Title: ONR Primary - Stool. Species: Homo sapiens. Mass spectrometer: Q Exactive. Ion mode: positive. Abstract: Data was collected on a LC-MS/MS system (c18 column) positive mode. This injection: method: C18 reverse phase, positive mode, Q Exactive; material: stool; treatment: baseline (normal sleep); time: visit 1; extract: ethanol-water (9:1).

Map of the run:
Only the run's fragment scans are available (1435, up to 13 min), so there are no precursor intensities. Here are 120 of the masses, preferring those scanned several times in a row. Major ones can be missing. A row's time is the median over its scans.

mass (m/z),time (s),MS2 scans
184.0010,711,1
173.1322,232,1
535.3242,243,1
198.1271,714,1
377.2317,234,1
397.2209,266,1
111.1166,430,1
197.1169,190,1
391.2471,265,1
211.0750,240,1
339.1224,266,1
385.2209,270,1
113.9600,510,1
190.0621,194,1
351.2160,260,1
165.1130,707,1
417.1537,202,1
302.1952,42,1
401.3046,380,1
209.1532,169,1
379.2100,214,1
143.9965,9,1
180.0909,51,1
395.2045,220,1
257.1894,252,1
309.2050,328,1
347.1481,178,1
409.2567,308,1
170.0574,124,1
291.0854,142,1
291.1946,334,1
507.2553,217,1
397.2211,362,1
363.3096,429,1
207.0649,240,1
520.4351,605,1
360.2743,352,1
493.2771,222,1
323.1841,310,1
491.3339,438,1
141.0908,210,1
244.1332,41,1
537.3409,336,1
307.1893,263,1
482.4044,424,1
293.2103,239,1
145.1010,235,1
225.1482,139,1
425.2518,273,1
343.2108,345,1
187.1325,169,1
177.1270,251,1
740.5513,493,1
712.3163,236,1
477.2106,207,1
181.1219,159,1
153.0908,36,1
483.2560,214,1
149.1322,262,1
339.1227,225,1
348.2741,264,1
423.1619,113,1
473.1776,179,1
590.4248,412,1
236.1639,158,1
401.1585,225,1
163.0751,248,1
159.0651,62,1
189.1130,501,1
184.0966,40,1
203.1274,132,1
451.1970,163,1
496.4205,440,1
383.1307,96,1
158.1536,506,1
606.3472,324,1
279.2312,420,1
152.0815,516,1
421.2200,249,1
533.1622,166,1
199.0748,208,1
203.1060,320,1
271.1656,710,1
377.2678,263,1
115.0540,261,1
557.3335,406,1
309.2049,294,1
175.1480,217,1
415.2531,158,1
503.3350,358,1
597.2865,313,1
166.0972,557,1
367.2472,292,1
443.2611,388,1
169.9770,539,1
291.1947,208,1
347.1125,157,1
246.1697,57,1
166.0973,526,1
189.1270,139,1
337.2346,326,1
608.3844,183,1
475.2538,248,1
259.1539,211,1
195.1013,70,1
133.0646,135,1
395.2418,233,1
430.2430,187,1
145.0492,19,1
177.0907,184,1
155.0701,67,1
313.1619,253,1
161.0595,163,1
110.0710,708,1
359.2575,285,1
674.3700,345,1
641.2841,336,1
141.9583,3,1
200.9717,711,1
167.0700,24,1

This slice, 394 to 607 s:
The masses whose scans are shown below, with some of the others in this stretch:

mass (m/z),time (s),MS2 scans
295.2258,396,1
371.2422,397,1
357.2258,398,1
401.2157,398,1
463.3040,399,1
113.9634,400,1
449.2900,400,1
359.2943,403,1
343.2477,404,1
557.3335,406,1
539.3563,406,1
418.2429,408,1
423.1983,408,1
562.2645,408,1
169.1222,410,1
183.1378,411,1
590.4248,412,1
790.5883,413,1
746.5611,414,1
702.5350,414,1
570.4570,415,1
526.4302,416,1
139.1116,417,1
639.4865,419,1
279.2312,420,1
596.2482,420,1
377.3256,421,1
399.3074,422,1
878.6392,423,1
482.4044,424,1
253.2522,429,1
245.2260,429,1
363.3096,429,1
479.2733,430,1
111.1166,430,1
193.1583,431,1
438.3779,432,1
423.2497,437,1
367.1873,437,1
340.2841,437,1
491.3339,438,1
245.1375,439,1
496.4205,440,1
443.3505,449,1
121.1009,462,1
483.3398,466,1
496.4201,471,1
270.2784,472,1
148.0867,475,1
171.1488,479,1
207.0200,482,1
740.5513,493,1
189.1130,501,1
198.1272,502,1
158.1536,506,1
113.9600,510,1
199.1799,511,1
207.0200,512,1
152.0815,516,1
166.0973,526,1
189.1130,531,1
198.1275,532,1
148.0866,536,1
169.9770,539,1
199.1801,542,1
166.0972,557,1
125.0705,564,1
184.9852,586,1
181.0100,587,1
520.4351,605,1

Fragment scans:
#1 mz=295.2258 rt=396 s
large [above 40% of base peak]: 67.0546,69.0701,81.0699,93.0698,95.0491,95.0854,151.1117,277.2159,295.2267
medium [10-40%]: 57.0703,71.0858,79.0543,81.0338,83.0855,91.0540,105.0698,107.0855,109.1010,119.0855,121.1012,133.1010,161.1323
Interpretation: Tentatively the lipid FA 18:3;O (C18H30O3, [M+H]+).
Peaks:
  m/z 295.2267 precursor
  m/z 277.2159 C18H29O2+
  m/z 161.1323 C12H17+
  m/z 151.1117 C10H15O+
  m/z 133.1010 C10H13+
  m/z 121.1012 C9H13+
  m/z 119.0855 C9H11+
  m/z 109.1010 C8H13+
  m/z 107.0855 C8H11+
  m/z 105.0698 C8H9+
  m/z 95.0854 C7H11+
  m/z 95.0491 C6H7O+
  m/z 93.0698 C7H9+
  m/z 91.0540 C7H7+
  m/z 83.0855 C6H11+
  m/z 81.0699 C6H9+
  m/z 81.0338 C5H5O+
  m/z 79.0543 C6H7+
  m/z 71.0858 C5H11+
  m/z 69.0701 C5H9+
  m/z 67.0546 C5H7+
  m/z 57.0703 C4H9+

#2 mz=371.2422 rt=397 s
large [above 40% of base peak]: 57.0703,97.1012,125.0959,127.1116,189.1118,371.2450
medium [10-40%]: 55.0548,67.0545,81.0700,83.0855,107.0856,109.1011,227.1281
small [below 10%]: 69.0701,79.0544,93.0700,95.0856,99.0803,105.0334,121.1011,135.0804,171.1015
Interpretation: Tentative formulas, best first: C20H35O6+ 0.87. If right, neutral C20H34O6, [M+H]+. Under C20H35O6+: fragments: 227.1281 C12H19O4+, 189.1118 C9H17O4+, 171.1015 C9H15O3+, 135.0804 C9H11O+, 127.1116 C8H15O+, 125.0959 C8H13O+, 121.1011 C9H13+, 109.1011 C8H13+, 107.0856 C8H11+, 105.0334 C7H5O+, 99.0803 C6H11O+, 97.1012 C7H13+, 95.0856 C7H11+, 93.0700 C7H9+, 83.0855 C6H11+, 81.0700 C6H9+, 79.0544 C6H7+, 69.0701 C5H9+, 67.0545 C5H7+, 57.0703 C4H9+, 55.0548 C4H7+.

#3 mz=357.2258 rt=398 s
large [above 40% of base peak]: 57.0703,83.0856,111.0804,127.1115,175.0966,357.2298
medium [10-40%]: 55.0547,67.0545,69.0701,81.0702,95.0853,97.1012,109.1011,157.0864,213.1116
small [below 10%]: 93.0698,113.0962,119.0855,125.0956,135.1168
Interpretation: Best ion formula, uncertain: C19H33O6+.
Peaks:
  m/z 357.2298 precursor
  m/z 213.1116 C11H17O4+
  m/z 175.0966 C8H15O4+
  m/z 157.0864 C8H13O3+
  m/z 135.1168 C10H15+
  m/z 127.1115 C8H15O+
  m/z 125.0956 C8H13O+
  m/z 119.0855 C9H11+
  m/z 113.0962 C7H13O+
  m/z 111.0804 C7H11O+
  m/z 109.1011 C8H13+
  m/z 97.1012 C7H13+
  m/z 95.0853 C7H11+
  m/z 93.0698 C7H9+
  m/z 83.0856 C6H11+
  m/z 81.0702 C6H9+
  m/z 69.0701 C5H9+
  m/z 67.0545 C5H7+
  m/z 57.0703 C4H9+
  m/z 55.0547 C4H7+

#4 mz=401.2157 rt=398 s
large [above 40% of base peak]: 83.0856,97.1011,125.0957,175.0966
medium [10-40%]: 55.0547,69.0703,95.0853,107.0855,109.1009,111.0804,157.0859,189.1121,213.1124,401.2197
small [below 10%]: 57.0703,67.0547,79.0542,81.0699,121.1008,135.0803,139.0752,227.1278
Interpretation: Best ion formula, uncertain: C20H33O8+.
Peaks:
  m/z 401.2197 precursor
  m/z 227.1278 C12H19O4+
  m/z 213.1124 C11H17O4+
  m/z 189.1121 C9H17O4+
  m/z 175.0966 C8H15O4+
  m/z 157.0859 C8H13O3+
  m/z 139.0752 C8H11O2+
  m/z 135.0803 C9H11O+
  m/z 125.0957 C8H13O+
  m/z 121.1008 C9H13+
  m/z 111.0804 C7H11O+
  m/z 109.1009 C8H13+
  m/z 107.0855 C8H11+
  m/z 97.1011 C7H13+
  m/z 95.0853 C7H11+
  m/z 83.0856 C6H11+
  m/z 81.0699 C6H9+
  m/z 79.0542 C6H7+
  m/z 69.0703 C5H9+
  m/z 67.0547 C5H7+
  m/z 57.0703 C4H9+
  m/z 55.0547 C4H7+

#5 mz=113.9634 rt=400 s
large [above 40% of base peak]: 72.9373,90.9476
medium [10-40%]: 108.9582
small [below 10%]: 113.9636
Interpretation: Probably not a sample metabolite as such: iron adduct ion, FeC2H4NO+.

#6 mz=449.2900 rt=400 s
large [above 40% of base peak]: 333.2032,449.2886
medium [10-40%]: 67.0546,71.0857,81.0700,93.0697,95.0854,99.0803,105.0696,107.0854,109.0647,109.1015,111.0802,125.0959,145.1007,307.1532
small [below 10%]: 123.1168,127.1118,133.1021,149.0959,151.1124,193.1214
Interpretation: By mass alone: 149.0959 C10H13O+, 145.1007 C11H13+, 127.1118 C8H15O+, 125.0959 C8H13O+, 123.1168 C9H15+, 111.0802 C7H11O+, 109.1015 C8H13+, 109.0647 C7H9O+, 107.0854 C8H11+, 105.0696 C8H9+, 99.0803 C6H11O+, 95.0854 C7H11+, 93.0697 C7H9+, 81.0700 C6H9+, 71.0857 C5H11+, 67.0546 C5H7+.

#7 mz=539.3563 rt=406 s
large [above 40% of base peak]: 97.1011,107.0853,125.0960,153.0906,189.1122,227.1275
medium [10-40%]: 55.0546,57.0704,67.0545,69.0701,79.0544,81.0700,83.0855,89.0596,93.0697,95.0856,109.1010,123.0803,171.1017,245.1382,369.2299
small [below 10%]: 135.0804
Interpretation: Best ion formula, uncertain: C30H51O8+.
Peaks:
  m/z 245.1382 C12H21O5+
  m/z 227.1275 C12H19O4+
  m/z 189.1122 C9H17O4+
  m/z 171.1017 C9H15O3+
  m/z 153.0906 C9H13O2+
  m/z 135.0804 C9H11O+
  m/z 125.0960 C8H13O+
  m/z 123.0803 C8H11O+
  m/z 109.1010 C8H13+
  m/z 107.0853 C8H11+
  m/z 97.1011 C7H13+
  m/z 95.0856 C7H11+
  m/z 93.0697 C7H9+
  m/z 83.0855 C6H11+
  m/z 81.0700 C6H9+
  m/z 79.0544 C6H7+
  m/z 69.0701 C5H9+
  m/z 67.0545 C5H7+
  m/z 57.0704 C4H9+
  m/z 55.0546 C4H7+

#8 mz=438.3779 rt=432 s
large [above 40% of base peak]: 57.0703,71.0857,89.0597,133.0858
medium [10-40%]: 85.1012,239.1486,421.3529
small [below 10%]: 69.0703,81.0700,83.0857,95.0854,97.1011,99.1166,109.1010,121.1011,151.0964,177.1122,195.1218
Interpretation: Likely formula C23H48O6 ([M+NH4]+, ion C23H52NO6+). Likely class: Organooxygen compounds.
Peaks:
  m/z 421.3529 C23H49O6+
  m/z 239.1486 C10H23O6+
  m/z 195.1218 C8H19O5+
  m/z 151.0964 C6H15O4+
  m/z 121.1011 C9H13+
  m/z 109.1010 C8H13+
  m/z 99.1166 C7H15+
  m/z 97.1011 C7H13+
  m/z 95.0854 C7H11+
  m/z 85.1012 C6H13+
  m/z 83.0857 C6H11+
  m/z 81.0700 C6H9+
  m/z 71.0857 C5H11+
  m/z 69.0703 C5H9+
  m/z 57.0703 C4H9+

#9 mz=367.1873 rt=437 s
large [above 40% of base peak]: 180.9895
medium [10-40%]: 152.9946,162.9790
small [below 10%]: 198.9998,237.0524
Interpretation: Likely formula C16H31O7P ([M+H]+, ion C16H32O7P+). Likely class: Organic phosphonic acids and derivatives.
Peaks:
  m/z 237.0524 C8H14O6P+
  m/z 198.9998 C4H8O7P+
  m/z 180.9895 C4H6O6P+
  m/z 162.9790 C4H4O5P+
  m/z 152.9946 C3H6O5P+
Possible structures for C16H31O7P [M+H]+ (probability):
  CCCCOC(=O)CC(C(=O)O)P(=O)(OCCCC)OCCCC (in silico) (7%)
  CCCCOC(=O)CC(C(=O)OCCCC)P(=O)(OCC)OCC (in silico) (5%)
  other (88%)

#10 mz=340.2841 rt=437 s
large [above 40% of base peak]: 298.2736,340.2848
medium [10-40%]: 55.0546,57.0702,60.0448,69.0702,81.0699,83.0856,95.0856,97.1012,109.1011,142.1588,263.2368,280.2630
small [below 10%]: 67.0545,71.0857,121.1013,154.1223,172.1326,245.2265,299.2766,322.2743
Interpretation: The ion is C20H38NO3+.
Peaks:
  m/z 340.2848 precursor
  m/z 322.2743 C20H36NO2+
  m/z 298.2736 C18H36NO2+
  m/z 280.2630 C18H34NO+
  m/z 263.2368 C18H31O+
  m/z 245.2265 C18H29+
  m/z 172.1326 C9H18NO2+
  m/z 154.1223 C9H16NO+
  m/z 142.1588 C9H20N+
  m/z 121.1013 C9H13+
  m/z 109.1011 C8H13+
  m/z 97.1012 C7H13+
  m/z 95.0856 C7H11+
  m/z 83.0856 C6H11+
  m/z 81.0699 C6H9+
  m/z 71.0857 C5H11+
  m/z 69.0702 C5H9+
  m/z 67.0545 C5H7+
  m/z 60.0448 C2H6NO+
  m/z 57.0702 C4H9+
  m/z 55.0546 C4H7+

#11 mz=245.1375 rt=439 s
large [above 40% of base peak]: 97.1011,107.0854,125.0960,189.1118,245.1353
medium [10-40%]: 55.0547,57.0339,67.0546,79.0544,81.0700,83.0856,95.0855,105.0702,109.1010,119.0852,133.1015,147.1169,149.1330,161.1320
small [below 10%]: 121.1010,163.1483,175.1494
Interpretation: The ion is C12H21O5+.
Peaks:
  m/z 245.1353 precursor
  m/z 189.1118 C9H17O4+
  m/z 149.1330 C11H17+
  m/z 147.1169 C11H15+
  m/z 133.1015 C10H13+
  m/z 125.0960 C8H13O+
  m/z 121.1010 C9H13+
  m/z 119.0852 C9H11+
  m/z 109.1010 C8H13+
  m/z 107.0854 C8H11+
  m/z 105.0702 C8H9+
  m/z 97.1011 C7H13+
  m/z 95.0855 C7H11+
  m/z 83.0856 C6H11+
  m/z 81.0700 C6H9+
  m/z 79.0544 C6H7+
  m/z 67.0546 C5H7+
  m/z 57.0339 C3H5O+
  m/z 55.0547 C4H7+

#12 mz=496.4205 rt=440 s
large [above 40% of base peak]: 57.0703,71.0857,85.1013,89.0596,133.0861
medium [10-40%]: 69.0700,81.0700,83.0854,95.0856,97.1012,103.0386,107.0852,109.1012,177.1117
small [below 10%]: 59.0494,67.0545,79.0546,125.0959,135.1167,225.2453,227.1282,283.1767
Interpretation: Likely formula C26H54O7 ([M+NH4]+, ion C26H58NO7+). Likely class: Organooxygen compounds.
Peaks:
  m/z 227.1282 C12H19O4+
  m/z 135.1167 C10H15+
  m/z 125.0959 C8H13O+
  m/z 109.1012 C8H13+
  m/z 107.0852 C8H11+
  m/z 103.0386 C4H7O3+
  m/z 97.1012 C7H13+
  m/z 95.0856 C7H11+
  m/z 85.1013 C6H13+
  m/z 83.0854 C6H11+
  m/z 81.0700 C6H9+
  m/z 79.0546 C6H7+
  m/z 71.0857 C5H11+
  m/z 69.0700 C5H9+
  m/z 67.0545 C5H7+
  m/z 59.0494 C3H7O+
  m/z 57.0703 C4H9+
Possible structures for C26H54O7 [M+NH4]+ (probability):
  3,6,9,12,15,18-Hexaoxadotriacontan-1-ol, CCCCCCCCCCCCCCOCCOCCOCCOCCOCCOCCO (59%)
  other (41%)

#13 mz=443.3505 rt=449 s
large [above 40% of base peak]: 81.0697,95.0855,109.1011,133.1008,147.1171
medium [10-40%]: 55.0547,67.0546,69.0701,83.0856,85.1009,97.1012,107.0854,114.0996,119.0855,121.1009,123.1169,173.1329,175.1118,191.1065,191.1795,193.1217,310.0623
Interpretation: The ion is C29H47O3+. Likely class: Steroids and steroid derivatives.
Peaks:
  m/z 193.1217 C12H17O2+
  m/z 191.1795 C14H23+
  m/z 191.1065 C12H15O2+
  m/z 175.1118 C12H15O+
  m/z 173.1329 C13H17+
  m/z 147.1171 C11H15+
  m/z 133.1008 C10H13+
  m/z 123.1169 C9H15+
  m/z 121.1009 C9H13+
  m/z 119.0855 C9H11+
  m/z 109.1011 C8H13+
  m/z 107.0854 C8H11+
  m/z 97.1012 C7H13+
  m/z 95.0855 C7H11+
  m/z 85.1009 C6H13+
  m/z 83.0856 C6H11+
  m/z 81.0697 C6H9+
  m/z 69.0701 C5H9+
  m/z 67.0546 C5H7+
  m/z 55.0547 C4H7+
Possible structures for C29H46O3 [M+H]+ (probability):
  7-Oxocholesteryl acetate, CC(=O)OC1CCC2(C)C(=CC(=O)C3C2CCC2(C)C(C(C)CCCC(C)C)CCC32)C1 (37%)
  4beta-methylzymosterol-4alpha-carboxylate, CC(C)=CCCC(C)C1CCC2C3=C(CCC21C)C1(C)CCC(O)C(C)(C(=O)O)C1CC3 (9%)
  7-dehydroporiferasterol peroxide, CCC(C=CC(C)C1CCC2C1(C)CCC1C23C=CC2(CC(O)CCC12C)OO3)C(C)C (4%)
  CC(C)CCCC(C)C1CCC2C3CCC4(O)CC5OC(=O)C=C5CC4(C)C3CCC12C (3%)
  other (47%)

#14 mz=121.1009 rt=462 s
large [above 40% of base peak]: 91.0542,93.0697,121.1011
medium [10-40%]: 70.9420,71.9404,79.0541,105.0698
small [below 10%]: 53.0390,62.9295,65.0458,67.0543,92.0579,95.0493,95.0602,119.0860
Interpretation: The ion is C9H13+.
Peaks:
  m/z 121.1011 precursor
  m/z 105.0698 C8H9+
  m/z 93.0697 C7H9+
  m/z 91.0542 C7H7+
  m/z 79.0541 C6H7+
  m/z 67.0543 C5H7+
  m/z 53.0390 C4H5+

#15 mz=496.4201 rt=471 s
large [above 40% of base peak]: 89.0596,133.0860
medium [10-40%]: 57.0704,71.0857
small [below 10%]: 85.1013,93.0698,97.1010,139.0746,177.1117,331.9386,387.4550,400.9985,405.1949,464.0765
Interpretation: Likely formula C26H54O7 ([M+NH4]+, ion C26H58NO7+). Likely class: Organooxygen compounds.
Peaks:
  m/z 139.0746 C8H11O2+
  m/z 97.1010 C7H13+
  m/z 93.0698 C7H9+
  m/z 85.1013 C6H13+
  m/z 71.0857 C5H11+
  m/z 57.0704 C4H9+
Possible structures for C26H54O7 [M+NH4]+ (probability):
  3,6,9,12,15,18-Hexaoxadotriacontan-1-ol, CCCCCCCCCCCCCCOCCOCCOCCOCCOCCOCCO (51%)
  other (49%)

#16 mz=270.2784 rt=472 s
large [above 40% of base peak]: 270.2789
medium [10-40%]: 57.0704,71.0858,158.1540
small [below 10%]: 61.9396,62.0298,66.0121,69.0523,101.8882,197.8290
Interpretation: Likely formula C17H35NO ([M+H]+, ion C17H36NO+).
Peaks:
  m/z 270.2789 precursor
  m/z 158.1540 C9H20NO+
  m/z 71.0858 C5H11+
  m/z 57.0704 C4H9+
Possible structures for C17H35NO [M+H]+ (probability):
  N,N-bis(2-ethylhexyl)formamide, CCCCC(CC)CN(C=O)CC(CC)CCCC (28%)
  N,N-dioctylformamide, CCCCCCCCN(C=O)CCCCCCCC (6%)
  N-octylnonanamide, CCCCCCCCNC(=O)CCCCCCCC (4%)
  other (62%)

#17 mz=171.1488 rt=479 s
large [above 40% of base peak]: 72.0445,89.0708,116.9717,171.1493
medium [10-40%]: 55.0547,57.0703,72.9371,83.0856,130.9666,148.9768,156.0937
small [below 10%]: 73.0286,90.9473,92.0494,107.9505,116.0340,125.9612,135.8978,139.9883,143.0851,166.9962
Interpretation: Likely formula C9H18N2O ([M+H]+, ion C9H19N2O+).
Peaks:
  m/z 171.1493 precursor
  m/z 92.0494 C6H6N+
  m/z 89.0708 C3H9N2O+
  m/z 83.0856 C6H11+
  m/z 72.0445 C3H6NO+
  m/z 57.0703 C4H9+
  m/z 55.0547 C4H7+
Possible structures for C9H18N2O [M+H]+ (probability):
  3-Cyclohexyl-1,1-dimethylurea, CN(C)C(=O)NC1CCCCC1 (50%)
  other (50%)

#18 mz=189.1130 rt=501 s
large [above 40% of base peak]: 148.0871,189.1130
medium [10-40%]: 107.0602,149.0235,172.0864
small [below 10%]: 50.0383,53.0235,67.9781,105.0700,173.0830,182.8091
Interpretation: The ion is C10H13N4+.
Peaks:
  m/z 189.1130 precursor
  m/z 173.0830 C9H9N4+
  m/z 172.0864 C10H10N3+
  m/z 148.0871 C8H10N3+
  m/z 107.0602 C6H7N2+
  m/z 105.0700 C8H9+

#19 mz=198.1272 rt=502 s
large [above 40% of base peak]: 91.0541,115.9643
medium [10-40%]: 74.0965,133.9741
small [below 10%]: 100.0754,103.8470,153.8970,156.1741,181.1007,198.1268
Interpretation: The ion is C14H16N+. Likely class: Benzene and substituted derivatives.
Peaks:
  m/z 198.1268 precursor
  m/z 181.1007 C14H13+
  m/z 91.0541 C7H7+

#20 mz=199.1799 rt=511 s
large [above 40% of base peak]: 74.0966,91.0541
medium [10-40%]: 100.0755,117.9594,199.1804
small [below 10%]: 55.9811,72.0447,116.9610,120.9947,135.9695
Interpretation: Likely formula C11H22N2O ([M+H]+, ion C11H23N2O+). Likely class: Organic carbonic acids and derivatives.
Peaks:
  m/z 199.1804 precursor
  m/z 100.0755 C5H10NO+
  m/z 91.0541 C7H7+
  m/z 74.0966 C4H12N+
  m/z 72.0447 C3H6NO+
Possible structures for C11H22N2O [M+H]+ (probability):
  3-cyclohexyl-1,1-diethylurea, CCN(CC)C(=O)NC1CCCCC1 (38%)
  other (62%)

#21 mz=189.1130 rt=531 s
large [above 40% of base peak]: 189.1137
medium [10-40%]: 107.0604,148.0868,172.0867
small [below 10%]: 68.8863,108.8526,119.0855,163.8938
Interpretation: The ion is C10H13N4+.
Peaks:
  m/z 189.1137 precursor
  m/z 172.0867 C10H10N3+
  m/z 148.0868 C8H10N3+
  m/z 107.0604 C6H7N2+

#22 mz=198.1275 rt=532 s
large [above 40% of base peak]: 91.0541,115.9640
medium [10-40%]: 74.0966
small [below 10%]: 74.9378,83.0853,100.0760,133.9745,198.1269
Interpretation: The ion is C14H16N+. Likely class: Benzene and substituted derivatives.
Peaks:
  m/z 198.1269 precursor
  m/z 91.0541 C7H7+
  m/z 83.0853 C6H11+

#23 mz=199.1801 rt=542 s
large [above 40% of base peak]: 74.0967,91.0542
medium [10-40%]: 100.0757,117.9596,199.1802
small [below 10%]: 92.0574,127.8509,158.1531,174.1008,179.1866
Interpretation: Likely formula C11H22N2O ([M+H]+, ion C11H23N2O+). Likely class: Organic carbonic acids and derivatives.
Peaks:
  m/z 199.1802 precursor
  m/z 158.1531 C9H20NO+
  m/z 100.0757 C5H10NO+
  m/z 91.0542 C7H7+
  m/z 74.0967 C4H12N+
Possible structures for C11H22N2O [M+H]+ (probability):
  3-cyclohexyl-1,1-diethylurea, CCN(CC)C(=O)NC1CCCCC1 (38%)
  other (62%)

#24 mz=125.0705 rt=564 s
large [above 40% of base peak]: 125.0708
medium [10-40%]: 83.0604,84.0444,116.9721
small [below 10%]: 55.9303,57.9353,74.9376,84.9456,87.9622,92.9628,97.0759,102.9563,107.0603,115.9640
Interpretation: The ion is C6H9N2O+.
Peaks:
  m/z 125.0708 precursor
  m/z 107.0603 C6H7N2+
  m/z 97.0759 C5H9N2+
  m/z 84.0444 C4H6NO+
  m/z 83.0604 C4H7N2+

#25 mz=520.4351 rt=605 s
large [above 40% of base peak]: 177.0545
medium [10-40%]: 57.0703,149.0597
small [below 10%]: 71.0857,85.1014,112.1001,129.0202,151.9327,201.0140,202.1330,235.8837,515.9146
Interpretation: Likely formula C32H54O4 ([M+NH4]+, ion C32H58NO4+).
Peaks:
  m/z 177.0545 C10H9O3+
  m/z 149.0597 C9H9O2+
  m/z 85.1014 C6H13+
  m/z 71.0857 C5H11+
  m/z 57.0703 C4H9+

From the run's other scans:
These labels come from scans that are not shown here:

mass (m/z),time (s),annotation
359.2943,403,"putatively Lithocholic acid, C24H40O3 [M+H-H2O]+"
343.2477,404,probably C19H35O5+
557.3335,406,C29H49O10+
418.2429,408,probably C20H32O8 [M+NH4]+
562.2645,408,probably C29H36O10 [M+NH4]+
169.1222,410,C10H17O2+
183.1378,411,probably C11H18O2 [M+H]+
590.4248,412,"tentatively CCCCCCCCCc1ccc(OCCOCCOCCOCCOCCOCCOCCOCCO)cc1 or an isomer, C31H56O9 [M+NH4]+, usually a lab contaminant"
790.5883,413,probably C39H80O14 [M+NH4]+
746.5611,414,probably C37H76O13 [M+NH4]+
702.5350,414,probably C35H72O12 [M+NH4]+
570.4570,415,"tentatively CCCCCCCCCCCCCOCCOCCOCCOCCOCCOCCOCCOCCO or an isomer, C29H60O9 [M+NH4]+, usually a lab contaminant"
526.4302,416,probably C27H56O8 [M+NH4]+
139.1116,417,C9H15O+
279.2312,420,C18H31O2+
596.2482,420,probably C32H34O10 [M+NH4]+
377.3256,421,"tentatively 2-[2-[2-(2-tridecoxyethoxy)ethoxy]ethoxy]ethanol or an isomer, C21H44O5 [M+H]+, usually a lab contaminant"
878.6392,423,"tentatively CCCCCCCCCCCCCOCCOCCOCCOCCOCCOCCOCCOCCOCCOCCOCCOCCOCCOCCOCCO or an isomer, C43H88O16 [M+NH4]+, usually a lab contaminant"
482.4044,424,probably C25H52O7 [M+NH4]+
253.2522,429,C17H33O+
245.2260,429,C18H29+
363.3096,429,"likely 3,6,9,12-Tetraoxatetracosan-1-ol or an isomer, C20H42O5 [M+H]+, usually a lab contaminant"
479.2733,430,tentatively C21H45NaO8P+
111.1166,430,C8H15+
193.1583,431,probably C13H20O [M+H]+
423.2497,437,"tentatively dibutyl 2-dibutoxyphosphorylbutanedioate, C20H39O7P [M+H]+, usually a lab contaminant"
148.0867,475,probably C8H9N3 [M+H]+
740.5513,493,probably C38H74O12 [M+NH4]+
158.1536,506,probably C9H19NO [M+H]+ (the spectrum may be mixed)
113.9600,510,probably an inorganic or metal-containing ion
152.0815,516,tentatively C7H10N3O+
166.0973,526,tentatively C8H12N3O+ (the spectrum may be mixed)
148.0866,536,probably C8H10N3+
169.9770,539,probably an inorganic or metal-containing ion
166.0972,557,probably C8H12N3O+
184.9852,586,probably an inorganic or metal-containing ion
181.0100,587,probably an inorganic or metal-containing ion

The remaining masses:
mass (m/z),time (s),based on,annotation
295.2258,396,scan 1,"tentatively FA 18:3;O, C18H30O3 [M+H]+"
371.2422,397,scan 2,no label
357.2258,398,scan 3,tentatively C19H33O6+
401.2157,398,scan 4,tentatively C20H33O8+
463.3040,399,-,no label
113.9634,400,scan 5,probably an iron adduct ion
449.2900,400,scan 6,no label
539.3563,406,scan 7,tentatively C30H51O8+
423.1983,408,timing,probably [M+Na]+ of the molecule that gives 418.2429 (C20H32O8)
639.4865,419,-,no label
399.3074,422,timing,"probably [M+Na]+ of the molecule that gives 377.3256 (C21H44O5), usually a lab contaminant"
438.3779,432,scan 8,probably C23H48O6 [M+NH4]+
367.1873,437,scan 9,probably C16H31O7P [M+H]+
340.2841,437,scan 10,C20H38NO3+
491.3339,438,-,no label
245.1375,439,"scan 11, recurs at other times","C12H21O5+ (perhaps background, or a peak's tail)"
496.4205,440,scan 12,probably C26H54O7 [M+NH4]+
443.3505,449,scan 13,C29H47O3+
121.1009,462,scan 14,C9H13+
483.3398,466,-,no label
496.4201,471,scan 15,probably C26H54O7 [M+NH4]+
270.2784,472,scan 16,probably C17H35NO [M+H]+
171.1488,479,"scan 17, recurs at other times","probably C9H18N2O [M+H]+ (perhaps background, or a peak's tail)"
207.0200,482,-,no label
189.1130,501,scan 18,C10H13N4+
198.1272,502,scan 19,C14H16N+
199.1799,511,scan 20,probably C11H22N2O [M+H]+
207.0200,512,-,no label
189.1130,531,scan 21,C10H13N4+
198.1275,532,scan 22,C14H16N+
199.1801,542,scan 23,probably C11H22N2O [M+H]+
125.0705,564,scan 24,C6H9N2O+
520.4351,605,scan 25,probably C32H54O4 [M+NH4]+

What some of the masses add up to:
- At 408 s, 2 masses probably come from one molecule, C20H32O8: 418.2429 [M+NH4]+ and 423.1983 [M+Na]+.
- At 421 s, 2 masses probably come from one molecule, tentatively 2-[2-[2-(2-tridecoxyethoxy)ethoxy]ethoxy]ethanol or an isomer (C21H44O5), usually a lab contaminant: 377.3256 [M+H]+ and 399.3074 [M+Na]+.